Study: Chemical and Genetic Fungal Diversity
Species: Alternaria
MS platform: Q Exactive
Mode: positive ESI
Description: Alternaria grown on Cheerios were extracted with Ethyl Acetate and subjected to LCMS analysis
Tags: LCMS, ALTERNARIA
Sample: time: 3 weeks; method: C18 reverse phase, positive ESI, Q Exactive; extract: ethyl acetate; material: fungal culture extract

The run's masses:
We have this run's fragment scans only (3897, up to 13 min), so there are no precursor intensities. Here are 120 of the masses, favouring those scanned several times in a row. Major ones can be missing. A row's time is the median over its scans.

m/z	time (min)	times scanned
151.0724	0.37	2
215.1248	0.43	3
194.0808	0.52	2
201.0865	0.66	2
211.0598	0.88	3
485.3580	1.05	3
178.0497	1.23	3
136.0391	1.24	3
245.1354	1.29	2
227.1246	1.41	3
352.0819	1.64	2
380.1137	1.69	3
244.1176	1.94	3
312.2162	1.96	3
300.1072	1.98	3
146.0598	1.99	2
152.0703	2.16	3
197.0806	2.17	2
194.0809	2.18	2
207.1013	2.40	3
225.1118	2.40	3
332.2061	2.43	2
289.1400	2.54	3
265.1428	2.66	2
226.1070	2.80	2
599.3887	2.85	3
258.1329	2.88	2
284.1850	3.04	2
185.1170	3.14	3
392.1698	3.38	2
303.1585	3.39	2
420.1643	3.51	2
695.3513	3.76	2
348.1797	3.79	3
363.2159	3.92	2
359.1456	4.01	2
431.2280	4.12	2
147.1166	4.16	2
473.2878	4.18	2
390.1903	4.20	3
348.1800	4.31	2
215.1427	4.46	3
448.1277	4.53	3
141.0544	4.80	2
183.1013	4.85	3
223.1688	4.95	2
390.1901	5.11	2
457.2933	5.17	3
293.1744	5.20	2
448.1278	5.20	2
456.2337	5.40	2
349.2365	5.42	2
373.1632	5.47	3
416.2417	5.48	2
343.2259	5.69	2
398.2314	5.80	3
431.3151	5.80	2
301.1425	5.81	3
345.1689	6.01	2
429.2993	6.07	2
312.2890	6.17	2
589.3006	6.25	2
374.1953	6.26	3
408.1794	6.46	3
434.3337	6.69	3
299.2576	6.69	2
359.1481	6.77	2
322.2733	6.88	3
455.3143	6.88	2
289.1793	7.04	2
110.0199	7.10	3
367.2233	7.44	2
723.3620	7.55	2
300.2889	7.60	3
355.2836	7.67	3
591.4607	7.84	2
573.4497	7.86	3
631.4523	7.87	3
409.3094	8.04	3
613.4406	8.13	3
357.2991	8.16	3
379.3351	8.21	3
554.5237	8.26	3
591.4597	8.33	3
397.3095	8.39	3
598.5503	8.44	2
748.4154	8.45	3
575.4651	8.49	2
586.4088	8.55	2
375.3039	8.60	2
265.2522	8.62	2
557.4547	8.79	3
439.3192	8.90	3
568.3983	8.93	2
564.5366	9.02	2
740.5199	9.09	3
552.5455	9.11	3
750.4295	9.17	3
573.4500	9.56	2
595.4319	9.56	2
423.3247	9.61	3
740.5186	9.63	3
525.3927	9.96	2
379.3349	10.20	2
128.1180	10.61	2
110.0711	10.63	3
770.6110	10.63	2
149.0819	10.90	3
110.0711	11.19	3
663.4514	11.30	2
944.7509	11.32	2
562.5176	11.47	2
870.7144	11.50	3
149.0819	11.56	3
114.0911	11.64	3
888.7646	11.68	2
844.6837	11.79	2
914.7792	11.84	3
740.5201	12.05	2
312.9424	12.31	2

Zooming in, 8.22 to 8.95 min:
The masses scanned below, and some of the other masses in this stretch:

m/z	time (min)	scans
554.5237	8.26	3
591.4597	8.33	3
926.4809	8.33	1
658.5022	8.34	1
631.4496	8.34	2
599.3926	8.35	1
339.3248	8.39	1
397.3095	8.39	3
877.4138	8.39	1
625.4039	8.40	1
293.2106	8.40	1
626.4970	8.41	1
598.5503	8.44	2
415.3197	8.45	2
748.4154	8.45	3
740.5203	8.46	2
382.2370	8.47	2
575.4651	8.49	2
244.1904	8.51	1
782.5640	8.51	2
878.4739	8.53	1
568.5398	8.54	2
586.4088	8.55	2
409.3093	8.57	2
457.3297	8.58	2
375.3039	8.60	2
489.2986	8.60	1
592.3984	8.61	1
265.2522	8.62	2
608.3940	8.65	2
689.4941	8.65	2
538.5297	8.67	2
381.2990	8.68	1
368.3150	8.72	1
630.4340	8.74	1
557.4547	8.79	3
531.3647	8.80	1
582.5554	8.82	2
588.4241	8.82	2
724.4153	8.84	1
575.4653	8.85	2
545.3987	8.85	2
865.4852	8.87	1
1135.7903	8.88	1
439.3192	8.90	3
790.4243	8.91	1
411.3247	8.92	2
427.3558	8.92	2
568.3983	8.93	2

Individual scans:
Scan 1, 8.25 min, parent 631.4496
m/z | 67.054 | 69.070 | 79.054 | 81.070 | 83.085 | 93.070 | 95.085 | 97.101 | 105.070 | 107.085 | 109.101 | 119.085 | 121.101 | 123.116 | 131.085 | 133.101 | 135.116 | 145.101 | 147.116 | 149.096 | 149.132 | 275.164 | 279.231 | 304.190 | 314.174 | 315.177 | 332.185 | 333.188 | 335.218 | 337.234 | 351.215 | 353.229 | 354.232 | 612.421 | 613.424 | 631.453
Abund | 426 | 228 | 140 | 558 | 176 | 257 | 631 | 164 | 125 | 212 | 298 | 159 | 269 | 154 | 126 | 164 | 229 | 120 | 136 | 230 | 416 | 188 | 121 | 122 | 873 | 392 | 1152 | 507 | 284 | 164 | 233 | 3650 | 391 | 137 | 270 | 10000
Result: Small ions: 149.132 C11H17+, 149.096 C10H13O+, 135.116 C10H15+, 109.101 C8H13+, 107.085 C8H11+, 95.085 C7H11+, 93.070 C7H9+, 81.070 C6H9+, 69.070 C5H9+, 67.054 C5H7+.

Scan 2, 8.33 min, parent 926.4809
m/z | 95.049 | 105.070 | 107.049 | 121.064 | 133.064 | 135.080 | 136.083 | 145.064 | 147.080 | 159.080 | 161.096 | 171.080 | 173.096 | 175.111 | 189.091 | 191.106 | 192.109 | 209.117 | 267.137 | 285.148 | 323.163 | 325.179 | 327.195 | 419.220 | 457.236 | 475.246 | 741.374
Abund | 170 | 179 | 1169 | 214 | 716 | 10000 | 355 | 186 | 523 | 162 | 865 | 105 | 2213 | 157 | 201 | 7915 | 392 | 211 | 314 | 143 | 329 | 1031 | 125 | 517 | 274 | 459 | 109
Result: Tentatively CC(C)(c1ccc(OCC(O)COc2ccc(C(C)(C)c3ccc(OCC4CO4)cc3)cc2)cc1)c1ccc(OCC(O)COc2ccc(C(C)(C)c3ccc(OCC4CO4)cc3)cc2)cc1 (C57H64O10, [M+NH4]+). Confidence 0.65. Class: Benzene and substituted derivatives.
Possible structures for C57H64O10 [M+NH4]+ (probability):
- CC(C)(c1ccc(OCC(O)COc2ccc(C(C)(C)c3ccc(OCC4CO4)cc3)cc2)cc1)c1ccc(OCC(O)COc2ccc(C(C)(C)c3ccc(OCC4CO4)cc3)cc2)cc1: 65%
- none of these: 35%
Peak assignments:
- m/z 107.049 C7H7O+
- m/z 133.064 C9H9O+
- m/z 135.080 C9H11O+
- m/z 147.080 C10H11O+
- m/z 161.096 C11H13O+
- m/z 173.096 C12H13O+
- m/z 191.106 C12H15O2+
- m/z 325.179 C21H25O3+
- m/z 419.220 C27H31O4+
- m/z 475.246 C30H35O5+

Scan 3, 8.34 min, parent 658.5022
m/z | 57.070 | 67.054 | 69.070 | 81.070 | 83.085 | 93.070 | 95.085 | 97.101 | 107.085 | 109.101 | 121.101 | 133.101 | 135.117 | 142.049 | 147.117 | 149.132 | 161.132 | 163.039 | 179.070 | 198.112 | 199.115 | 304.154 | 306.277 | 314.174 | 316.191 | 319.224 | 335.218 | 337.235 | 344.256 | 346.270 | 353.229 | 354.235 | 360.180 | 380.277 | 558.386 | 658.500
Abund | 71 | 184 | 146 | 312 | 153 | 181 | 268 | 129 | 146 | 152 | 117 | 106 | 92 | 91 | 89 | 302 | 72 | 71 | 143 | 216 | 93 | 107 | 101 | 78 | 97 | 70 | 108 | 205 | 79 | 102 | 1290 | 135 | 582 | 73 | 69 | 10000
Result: Small ions: 161.132 C12H17+, 149.132 C11H17+, 142.049 C6H8NO3+, 135.117 C10H15+, 109.101 C8H13+, 107.085 C8H11+, 97.101 C7H13+, 95.085 C7H11+, 93.070 C7H9+, 83.085 C6H11+, 81.070 C6H9+, 69.070 C5H9+, 67.054 C5H7+, 57.070 C4H9+.

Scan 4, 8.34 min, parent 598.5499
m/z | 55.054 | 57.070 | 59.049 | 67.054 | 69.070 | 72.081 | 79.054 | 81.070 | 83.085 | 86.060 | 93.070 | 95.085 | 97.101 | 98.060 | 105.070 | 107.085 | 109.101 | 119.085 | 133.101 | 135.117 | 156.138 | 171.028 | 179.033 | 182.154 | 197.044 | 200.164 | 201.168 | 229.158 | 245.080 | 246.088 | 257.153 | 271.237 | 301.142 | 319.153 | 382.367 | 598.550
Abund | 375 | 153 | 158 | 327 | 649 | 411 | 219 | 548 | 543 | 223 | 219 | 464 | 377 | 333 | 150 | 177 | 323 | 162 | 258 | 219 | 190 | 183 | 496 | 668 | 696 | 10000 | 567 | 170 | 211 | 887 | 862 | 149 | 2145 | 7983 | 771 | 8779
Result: Small ions: 83.085 C6H11+, 81.070 C6H9+, 69.070 C5H9+. Candidate ion formulas, none certain: C35H72N3O4+, score 0.11.

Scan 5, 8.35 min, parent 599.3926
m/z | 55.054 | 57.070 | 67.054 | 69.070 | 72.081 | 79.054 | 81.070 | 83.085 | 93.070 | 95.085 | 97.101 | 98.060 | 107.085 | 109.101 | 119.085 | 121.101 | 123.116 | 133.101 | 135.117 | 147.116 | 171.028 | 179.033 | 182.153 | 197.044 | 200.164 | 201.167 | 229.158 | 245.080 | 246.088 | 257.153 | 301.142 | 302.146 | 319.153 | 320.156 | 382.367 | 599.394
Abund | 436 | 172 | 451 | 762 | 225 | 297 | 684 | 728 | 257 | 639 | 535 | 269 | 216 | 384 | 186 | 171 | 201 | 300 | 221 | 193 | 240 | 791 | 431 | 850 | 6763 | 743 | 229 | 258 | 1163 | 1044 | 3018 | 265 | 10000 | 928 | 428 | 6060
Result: Small ions: 97.101 C7H13+, 95.085 C7H11+, 83.085 C6H11+, 81.070 C6H9+, 69.070 C5H9+.

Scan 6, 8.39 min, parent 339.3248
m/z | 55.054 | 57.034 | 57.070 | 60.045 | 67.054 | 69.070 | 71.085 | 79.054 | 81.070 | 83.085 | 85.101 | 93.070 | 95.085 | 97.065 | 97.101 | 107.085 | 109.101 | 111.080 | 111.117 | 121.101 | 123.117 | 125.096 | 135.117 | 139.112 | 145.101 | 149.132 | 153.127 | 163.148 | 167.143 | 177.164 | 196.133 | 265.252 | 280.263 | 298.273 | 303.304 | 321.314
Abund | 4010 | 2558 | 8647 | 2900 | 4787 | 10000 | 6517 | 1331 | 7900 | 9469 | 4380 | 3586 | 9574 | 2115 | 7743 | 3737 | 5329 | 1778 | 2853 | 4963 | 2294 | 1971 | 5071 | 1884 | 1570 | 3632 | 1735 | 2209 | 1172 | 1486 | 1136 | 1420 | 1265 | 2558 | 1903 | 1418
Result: Likely formula C22H44O3 ([M+H-H2O]+, ion C22H43O2+). Confidence 0.82. Class: Fatty Acyls.
Peak assignments:
- m/z 55.054 C4H7+
- m/z 57.034 C3H5O+
- m/z 57.070 C4H9+
- m/z 67.054 C5H7+
- m/z 69.070 C5H9+
- m/z 71.085 C5H11+
- m/z 79.054 C6H7+
- m/z 81.070 C6H9+
- m/z 83.085 C6H11+
- m/z 85.101 C6H13+
- m/z 93.070 C7H9+
- m/z 95.085 C7H11+
- m/z 97.065 C6H9O+
- m/z 97.101 C7H13+
- m/z 107.085 C8H11+
- m/z 109.101 C8H13+
- m/z 111.080 C7H11O+
- m/z 111.117 C8H15+
- m/z 123.117 C9H15+
- m/z 125.096 C8H13O+
- m/z 135.117 C10H15+
- m/z 139.112 C9H15O+
- m/z 149.132 C11H17+
- m/z 153.127 C10H17O+
- m/z 163.148 C12H19+
- m/z 167.143 C11H19O+
- m/z 177.164 C13H21+
- m/z 265.252 C18H33O+ loss of C4H10O
- m/z 303.304 C22H39+ loss of 2 H2O
- m/z 321.314 C22H41O+ loss of H2O

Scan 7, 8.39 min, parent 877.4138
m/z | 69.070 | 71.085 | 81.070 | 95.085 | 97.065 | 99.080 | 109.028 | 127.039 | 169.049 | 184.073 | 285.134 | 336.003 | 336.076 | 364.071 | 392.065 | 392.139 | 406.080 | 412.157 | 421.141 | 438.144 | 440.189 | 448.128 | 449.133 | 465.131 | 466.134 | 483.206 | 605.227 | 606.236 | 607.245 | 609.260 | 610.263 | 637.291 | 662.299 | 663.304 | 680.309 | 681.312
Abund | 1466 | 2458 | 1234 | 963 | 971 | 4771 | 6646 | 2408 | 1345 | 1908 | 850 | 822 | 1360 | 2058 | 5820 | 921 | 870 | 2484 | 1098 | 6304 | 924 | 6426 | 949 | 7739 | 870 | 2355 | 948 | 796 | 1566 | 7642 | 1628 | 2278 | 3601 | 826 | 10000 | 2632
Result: Small ions: 169.049 C8H9O4+, 127.039 C6H7O3+, 109.028 C6H5O2+, 99.080 C6H11O+, 97.065 C6H9O+, 95.085 C7H11+, 81.070 C6H9+, 71.085 C5H11+, 69.070 C5H9+.

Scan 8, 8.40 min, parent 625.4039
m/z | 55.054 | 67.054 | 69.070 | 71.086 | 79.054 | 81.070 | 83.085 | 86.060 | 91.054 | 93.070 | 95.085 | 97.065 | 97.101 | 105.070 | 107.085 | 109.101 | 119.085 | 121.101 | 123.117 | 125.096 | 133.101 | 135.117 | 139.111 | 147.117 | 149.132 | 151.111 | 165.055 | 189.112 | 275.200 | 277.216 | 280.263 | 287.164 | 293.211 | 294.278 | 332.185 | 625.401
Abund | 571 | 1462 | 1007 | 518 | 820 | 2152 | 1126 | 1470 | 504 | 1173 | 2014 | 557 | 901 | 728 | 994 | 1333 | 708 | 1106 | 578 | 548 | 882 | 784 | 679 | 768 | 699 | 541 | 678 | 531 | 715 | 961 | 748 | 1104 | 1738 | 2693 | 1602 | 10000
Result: Candidate ion formulas, none certain: C33H57N2O9+, score 0.50. Under C33H57N2O9+: peaks explained: 332.185 C19H26NO4+, 294.278 C19H36NO+, 293.211 C18H29O3+, 287.164 C18H23O3+, 280.263 C18H34NO+, 277.216 C18H29O2+, 275.200 C18H27O2+, 189.112 C9H17O4+, 165.055 C9H9O3+, 151.111 C10H15O+, 149.132 C11H17+, 139.111 C9H15O+, 135.117 C10H15+, 125.096 C8H13O+, 123.117 C9H15+, 119.085 C9H11+, 109.101 C8H13+, 107.085 C8H11+, 105.070 C8H9+, 97.101 C7H13+, 97.065 C6H9O+, 95.085 C7H11+, 93.070 C7H9+, 91.054 C7H7+, 86.060 C4H8NO+, 83.085 C6H11+, 81.070 C6H9+, 79.054 C6H7+, 71.086 C5H11+, 69.070 C5H9+, 67.054 C5H7+, 55.054 C4H7+.

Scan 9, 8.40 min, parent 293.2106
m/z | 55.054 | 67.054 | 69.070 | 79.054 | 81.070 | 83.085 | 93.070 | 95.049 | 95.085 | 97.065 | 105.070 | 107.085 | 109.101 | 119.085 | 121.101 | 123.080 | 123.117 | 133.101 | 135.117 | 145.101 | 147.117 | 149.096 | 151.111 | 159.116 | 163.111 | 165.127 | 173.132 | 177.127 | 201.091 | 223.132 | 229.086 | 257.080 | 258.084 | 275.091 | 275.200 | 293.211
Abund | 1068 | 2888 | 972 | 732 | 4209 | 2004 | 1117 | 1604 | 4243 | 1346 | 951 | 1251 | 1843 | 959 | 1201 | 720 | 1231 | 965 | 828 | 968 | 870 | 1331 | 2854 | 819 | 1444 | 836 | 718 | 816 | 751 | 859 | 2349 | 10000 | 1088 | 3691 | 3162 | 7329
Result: Ion formula C18H29O3+; adduct and structure open. Confidence 0.98.
Peak assignments:
- m/z 55.054 C4H7+
- m/z 67.054 C5H7+
- m/z 69.070 C5H9+
- m/z 79.054 C6H7+
- m/z 81.070 C6H9+
- m/z 83.085 C6H11+
- m/z 93.070 C7H9+
- m/z 95.049 C6H7O+
- m/z 95.085 C7H11+
- m/z 97.065 C6H9O+
- m/z 105.070 C8H9+
- m/z 107.085 C8H11+
- m/z 109.101 C8H13+
- m/z 119.085 C9H11+
- m/z 123.080 C8H11O+
- m/z 123.117 C9H15+
- m/z 135.117 C10H15+
- m/z 145.101 C11H13+
- m/z 149.096 C10H13O+
- m/z 151.111 C10H15O+
- m/z 159.116 C12H15+
- m/z 163.111 C11H15O+
- m/z 165.127 C11H17O+
- m/z 173.132 C13H17+
- m/z 177.127 C12H17O+
- m/z 223.132 C13H19O3+ loss of C5H10
- m/z 275.200 C18H27O2+ loss of H2O
- m/z 293.211 precursor

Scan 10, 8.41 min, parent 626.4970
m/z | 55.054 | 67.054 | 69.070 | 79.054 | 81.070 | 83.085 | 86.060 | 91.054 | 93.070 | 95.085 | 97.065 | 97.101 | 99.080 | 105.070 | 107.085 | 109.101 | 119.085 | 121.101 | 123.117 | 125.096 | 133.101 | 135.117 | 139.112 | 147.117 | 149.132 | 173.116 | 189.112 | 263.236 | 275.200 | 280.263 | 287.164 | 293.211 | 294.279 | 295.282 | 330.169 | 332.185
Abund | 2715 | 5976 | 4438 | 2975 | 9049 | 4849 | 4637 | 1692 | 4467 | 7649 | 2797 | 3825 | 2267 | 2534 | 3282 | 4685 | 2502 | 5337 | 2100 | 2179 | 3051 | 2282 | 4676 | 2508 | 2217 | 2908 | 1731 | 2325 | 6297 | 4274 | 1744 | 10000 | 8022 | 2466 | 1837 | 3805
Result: Best ion formula, uncertain: C36H68NO7+. This ion alone may not settle the call. Confidence 0.81.
Peak assignments:
- m/z 55.054 C4H7+
- m/z 67.054 C5H7+
- m/z 69.070 C5H9+
- m/z 79.054 C6H7+
- m/z 81.070 C6H9+
- m/z 83.085 C6H11+
- m/z 91.054 C7H7+
- m/z 93.070 C7H9+
- m/z 95.085 C7H11+
- m/z 97.065 C6H9O+
- m/z 97.101 C7H13+
- m/z 99.080 C6H11O+
- m/z 105.070 C8H9+
- m/z 107.085 C8H11+
- m/z 109.101 C8H13+
- m/z 119.085 C9H11+
- m/z 123.117 C9H15+
- m/z 125.096 C8H13O+
- m/z 135.117 C10H15+
- m/z 139.112 C9H15O+
- m/z 149.132 C11H17+
- m/z 173.116 C9H17O3+
- m/z 189.112 C9H17O4+
- m/z 263.236 C18H31O+
- m/z 275.200 C18H27O2+
- m/z 280.263 C18H34NO+
- m/z 287.164 C18H23O3+
- m/z 293.211 C18H29O3+
- m/z 294.279 C19H36NO+
- m/z 332.185 C19H26NO4+

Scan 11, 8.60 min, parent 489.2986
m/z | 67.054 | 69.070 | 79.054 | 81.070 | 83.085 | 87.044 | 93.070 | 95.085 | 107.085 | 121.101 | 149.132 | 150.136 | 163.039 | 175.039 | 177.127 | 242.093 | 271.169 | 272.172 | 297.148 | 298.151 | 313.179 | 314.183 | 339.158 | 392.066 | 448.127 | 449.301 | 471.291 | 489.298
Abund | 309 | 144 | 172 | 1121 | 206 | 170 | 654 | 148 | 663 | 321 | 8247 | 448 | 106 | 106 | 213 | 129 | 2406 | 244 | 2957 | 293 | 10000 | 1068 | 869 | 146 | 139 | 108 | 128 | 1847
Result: The ion is best explained as C32H41O4+.
Peak assignments:
- m/z 81.070 C6H9+
- m/z 93.070 C7H9+
- m/z 107.085 C8H11+
- m/z 149.132 C11H17+
- m/z 271.169 C18H23O2+
- m/z 297.148 C19H21O3+
- m/z 313.179 C20H25O3+
- m/z 339.158 C21H23O4+
- m/z 489.298 precursor

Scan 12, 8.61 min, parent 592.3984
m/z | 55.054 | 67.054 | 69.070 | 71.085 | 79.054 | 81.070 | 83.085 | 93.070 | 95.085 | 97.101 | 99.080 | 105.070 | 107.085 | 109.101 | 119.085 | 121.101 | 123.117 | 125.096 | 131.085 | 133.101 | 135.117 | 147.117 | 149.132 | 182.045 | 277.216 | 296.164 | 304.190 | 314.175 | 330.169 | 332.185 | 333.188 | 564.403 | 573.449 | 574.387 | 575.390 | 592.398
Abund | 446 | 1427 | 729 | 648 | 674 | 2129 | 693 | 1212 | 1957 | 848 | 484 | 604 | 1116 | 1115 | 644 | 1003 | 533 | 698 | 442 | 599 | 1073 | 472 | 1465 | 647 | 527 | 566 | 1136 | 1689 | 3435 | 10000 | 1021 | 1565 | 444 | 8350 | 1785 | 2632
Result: Best ion formula, uncertain: C37H54NO5+. This ion alone may not settle the call. Confidence 0.65.
Peak assignments:
- m/z 55.054 C4H7+
- m/z 67.054 C5H7+
- m/z 69.070 C5H9+
- m/z 71.085 C5H11+
- m/z 79.054 C6H7+
- m/z 81.070 C6H9+
- m/z 83.085 C6H11+
- m/z 93.070 C7H9+
- m/z 95.085 C7H11+
- m/z 97.101 C7H13+
- m/z 99.080 C6H11O+
- m/z 105.070 C8H9+
- m/z 107.085 C8H11+
- m/z 109.101 C8H13+
- m/z 119.085 C9H11+
- m/z 123.117 C9H15+
- m/z 125.096 C8H13O+
- m/z 131.085 C10H11+
- m/z 135.117 C10H15+
- m/z 149.132 C11H17+
- m/z 182.045 C8H8NO4+
- m/z 277.216 C18H29O2+
- m/z 296.164 C19H22NO2+
- m/z 304.190 C18H26NO3+
- m/z 314.175 C19H24NO3+
- m/z 330.169 C19H24NO4+
- m/z 332.185 C19H26NO4+
- m/z 564.403 C36H54NO4+ loss of CO
- m/z 574.387 C37H52NO4+ loss of H2O
- m/z 592.398 precursor

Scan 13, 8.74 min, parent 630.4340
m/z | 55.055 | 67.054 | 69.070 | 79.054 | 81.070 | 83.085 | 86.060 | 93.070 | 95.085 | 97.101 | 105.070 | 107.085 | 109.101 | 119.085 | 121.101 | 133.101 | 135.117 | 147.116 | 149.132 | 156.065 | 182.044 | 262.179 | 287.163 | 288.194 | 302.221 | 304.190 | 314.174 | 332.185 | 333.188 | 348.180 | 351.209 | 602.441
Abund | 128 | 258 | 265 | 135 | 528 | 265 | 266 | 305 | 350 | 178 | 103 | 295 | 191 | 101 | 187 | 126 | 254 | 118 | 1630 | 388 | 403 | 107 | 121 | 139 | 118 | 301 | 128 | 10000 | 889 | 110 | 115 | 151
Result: Small ions: 149.132 C11H17+, 81.070 C6H9+. Candidate ion formulas, none certain: C37H60NO7+, score 0.42.

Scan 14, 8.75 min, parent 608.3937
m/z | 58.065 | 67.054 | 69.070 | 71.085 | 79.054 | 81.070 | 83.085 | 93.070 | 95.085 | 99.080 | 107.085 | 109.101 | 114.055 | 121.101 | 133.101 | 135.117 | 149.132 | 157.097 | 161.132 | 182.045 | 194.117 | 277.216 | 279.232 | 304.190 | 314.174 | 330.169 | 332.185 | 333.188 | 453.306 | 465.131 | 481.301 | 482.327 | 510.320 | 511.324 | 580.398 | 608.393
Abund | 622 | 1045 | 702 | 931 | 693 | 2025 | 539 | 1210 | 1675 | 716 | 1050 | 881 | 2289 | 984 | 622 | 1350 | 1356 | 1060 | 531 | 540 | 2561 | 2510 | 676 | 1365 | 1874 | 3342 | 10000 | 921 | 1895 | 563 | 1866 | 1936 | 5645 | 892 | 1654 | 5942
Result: Precursor loses CO to 580.398. Candidate ion formulas, none certain: C37H54NO6+, score 0.57. Under C37H54NO6+: fragments: 580.398 C36H54NO5+, 510.320 C31H44NO5+, 482.327 C30H44NO4+, 332.185 C19H26NO4+, 330.169 C19H24NO4+, 314.174 C19H24NO3+, 304.190 C18H26NO3+, 279.232 C18H31O2+, 277.216 C18H29O2+, 194.117 C11H16NO2+, 182.045 C8H8NO4+, 161.132 C12H17+, 149.132 C11H17+, 135.117 C10H15+, 114.055 C5H8NO2+, 109.101 C8H13+, 107.085 C8H11+, 99.080 C6H11O+, 95.085 C7H11+, 93.070 C7H9+, 83.085 C6H11+, 81.070 C6H9+, 79.054 C6H7+, 71.085 C5H11+, 69.070 C5H9+, 67.054 C5H7+, 58.065 C3H8N+.

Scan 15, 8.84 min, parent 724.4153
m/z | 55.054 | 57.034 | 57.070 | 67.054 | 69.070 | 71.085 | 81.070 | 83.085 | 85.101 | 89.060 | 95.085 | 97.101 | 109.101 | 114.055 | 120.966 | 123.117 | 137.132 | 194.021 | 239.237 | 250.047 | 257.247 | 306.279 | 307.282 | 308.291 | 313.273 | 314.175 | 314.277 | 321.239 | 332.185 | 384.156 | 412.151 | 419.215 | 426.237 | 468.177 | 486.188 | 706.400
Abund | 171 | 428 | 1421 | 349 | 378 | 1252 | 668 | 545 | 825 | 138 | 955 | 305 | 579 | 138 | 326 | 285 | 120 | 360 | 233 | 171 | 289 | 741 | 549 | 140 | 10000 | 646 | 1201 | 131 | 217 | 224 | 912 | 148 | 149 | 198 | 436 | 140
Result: Small ions: 109.101 C8H13+, 95.085 C7H11+, 85.101 C6H13+, 83.085 C6H11+, 81.070 C6H9+, 71.085 C5H11+, 57.070 C4H9+.

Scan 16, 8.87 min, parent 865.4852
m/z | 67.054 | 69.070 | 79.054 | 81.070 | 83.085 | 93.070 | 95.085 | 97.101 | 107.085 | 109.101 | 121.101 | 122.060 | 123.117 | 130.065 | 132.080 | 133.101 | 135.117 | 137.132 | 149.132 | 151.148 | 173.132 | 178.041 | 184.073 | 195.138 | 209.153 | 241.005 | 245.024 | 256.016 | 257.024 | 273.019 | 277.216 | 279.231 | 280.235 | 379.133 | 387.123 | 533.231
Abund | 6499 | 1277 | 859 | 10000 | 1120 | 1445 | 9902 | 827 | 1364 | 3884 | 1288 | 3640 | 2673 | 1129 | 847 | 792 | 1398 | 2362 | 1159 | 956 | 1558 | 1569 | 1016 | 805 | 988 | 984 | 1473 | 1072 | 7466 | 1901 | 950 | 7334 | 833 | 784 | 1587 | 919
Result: Small ions: 173.132 C13H17+, 151.148 C11H19+, 149.132 C11H17+, 137.132 C10H17+, 135.117 C10H15+, 132.080 C9H10N+, 130.065 C9H8N+, 123.117 C9H15+, 122.060 C7H8NO+, 109.101 C8H13+, 107.085 C8H11+, 97.101 C7H13+, 95.085 C7H11+, 93.070 C7H9+, 83.085 C6H11+, 81.070 C6H9+, 79.054 C6H7+, 69.070 C5H9+, 67.054 C5H7+.

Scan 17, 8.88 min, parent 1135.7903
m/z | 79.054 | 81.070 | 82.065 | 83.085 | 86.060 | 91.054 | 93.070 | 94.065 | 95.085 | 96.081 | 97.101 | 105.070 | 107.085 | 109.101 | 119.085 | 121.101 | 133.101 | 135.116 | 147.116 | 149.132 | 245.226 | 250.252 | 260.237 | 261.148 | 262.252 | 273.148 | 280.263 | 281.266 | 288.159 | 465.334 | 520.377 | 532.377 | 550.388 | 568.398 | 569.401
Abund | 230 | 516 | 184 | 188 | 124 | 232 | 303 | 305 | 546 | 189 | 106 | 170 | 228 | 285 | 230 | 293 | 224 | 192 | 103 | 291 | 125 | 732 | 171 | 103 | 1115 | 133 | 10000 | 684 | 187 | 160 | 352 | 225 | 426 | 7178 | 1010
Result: Possibly a dimer of the ion at 568.398. Small ions: 95.085 C7H11+, 81.070 C6H9+.

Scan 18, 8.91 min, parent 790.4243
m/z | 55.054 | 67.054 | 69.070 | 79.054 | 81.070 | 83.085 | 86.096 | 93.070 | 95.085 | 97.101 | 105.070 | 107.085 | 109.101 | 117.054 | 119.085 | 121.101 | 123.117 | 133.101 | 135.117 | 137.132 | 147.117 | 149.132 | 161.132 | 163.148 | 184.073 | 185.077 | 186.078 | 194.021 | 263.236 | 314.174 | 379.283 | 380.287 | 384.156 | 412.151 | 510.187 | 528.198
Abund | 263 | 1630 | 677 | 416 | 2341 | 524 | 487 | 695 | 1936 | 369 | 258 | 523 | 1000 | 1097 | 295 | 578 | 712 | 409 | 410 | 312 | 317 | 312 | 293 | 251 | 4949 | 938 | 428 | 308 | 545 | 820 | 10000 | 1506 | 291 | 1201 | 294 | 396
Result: Small ions: 123.117 C9H15+, 117.054 C5H9O3+, 109.101 C8H13+, 107.085 C8H11+, 95.085 C7H11+, 93.070 C7H9+, 83.085 C6H11+, 81.070 C6H9+, 69.070 C5H9+, 67.054 C5H7+.

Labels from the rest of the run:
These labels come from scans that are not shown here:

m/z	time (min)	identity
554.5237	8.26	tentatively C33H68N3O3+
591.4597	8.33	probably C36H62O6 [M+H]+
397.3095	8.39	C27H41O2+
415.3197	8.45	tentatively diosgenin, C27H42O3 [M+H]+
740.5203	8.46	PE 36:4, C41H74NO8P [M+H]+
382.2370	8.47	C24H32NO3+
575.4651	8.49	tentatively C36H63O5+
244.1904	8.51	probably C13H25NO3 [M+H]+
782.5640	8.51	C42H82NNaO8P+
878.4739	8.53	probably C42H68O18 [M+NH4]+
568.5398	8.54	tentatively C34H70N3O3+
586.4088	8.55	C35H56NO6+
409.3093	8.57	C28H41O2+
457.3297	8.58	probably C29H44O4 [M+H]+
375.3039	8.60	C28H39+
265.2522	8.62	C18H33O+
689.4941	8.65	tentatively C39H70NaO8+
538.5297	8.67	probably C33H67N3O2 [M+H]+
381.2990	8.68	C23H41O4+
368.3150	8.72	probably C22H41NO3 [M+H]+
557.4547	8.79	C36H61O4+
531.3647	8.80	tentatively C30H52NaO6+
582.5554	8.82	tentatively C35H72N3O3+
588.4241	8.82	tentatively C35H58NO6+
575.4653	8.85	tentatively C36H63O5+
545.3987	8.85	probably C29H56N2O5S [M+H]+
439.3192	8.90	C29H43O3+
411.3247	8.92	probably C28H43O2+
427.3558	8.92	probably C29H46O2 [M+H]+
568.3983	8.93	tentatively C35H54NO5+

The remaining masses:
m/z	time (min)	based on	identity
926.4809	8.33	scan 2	tentatively CC(C)(c1ccc(OCC(O)COc2ccc(C(C)(C)c3ccc(OCC4CO4)cc3)cc2)cc1)c1ccc(OCC(O)COc2ccc(C(C)(C)c3ccc(OCC4CO4)cc3)cc2)cc1, C57H64O10 [M+NH4]+, usually a lab contaminant
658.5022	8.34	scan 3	unknown
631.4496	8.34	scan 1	unknown
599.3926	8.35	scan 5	unknown
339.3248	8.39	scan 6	probably C22H44O3 [M+H-H2O]+
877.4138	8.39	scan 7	unknown
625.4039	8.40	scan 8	unknown
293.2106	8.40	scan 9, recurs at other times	C18H29O3+ (perhaps background, or a peak's tail)
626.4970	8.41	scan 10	tentatively C36H68NO7+
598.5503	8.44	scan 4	unknown
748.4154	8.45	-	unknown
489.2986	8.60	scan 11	C32H41O4+
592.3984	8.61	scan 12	tentatively C37H54NO5+
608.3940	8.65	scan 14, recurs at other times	unknown (perhaps background, or a peak's tail)
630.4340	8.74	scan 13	unknown
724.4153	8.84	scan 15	unknown
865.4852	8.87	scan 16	unknown
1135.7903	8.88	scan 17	unknown
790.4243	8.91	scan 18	unknown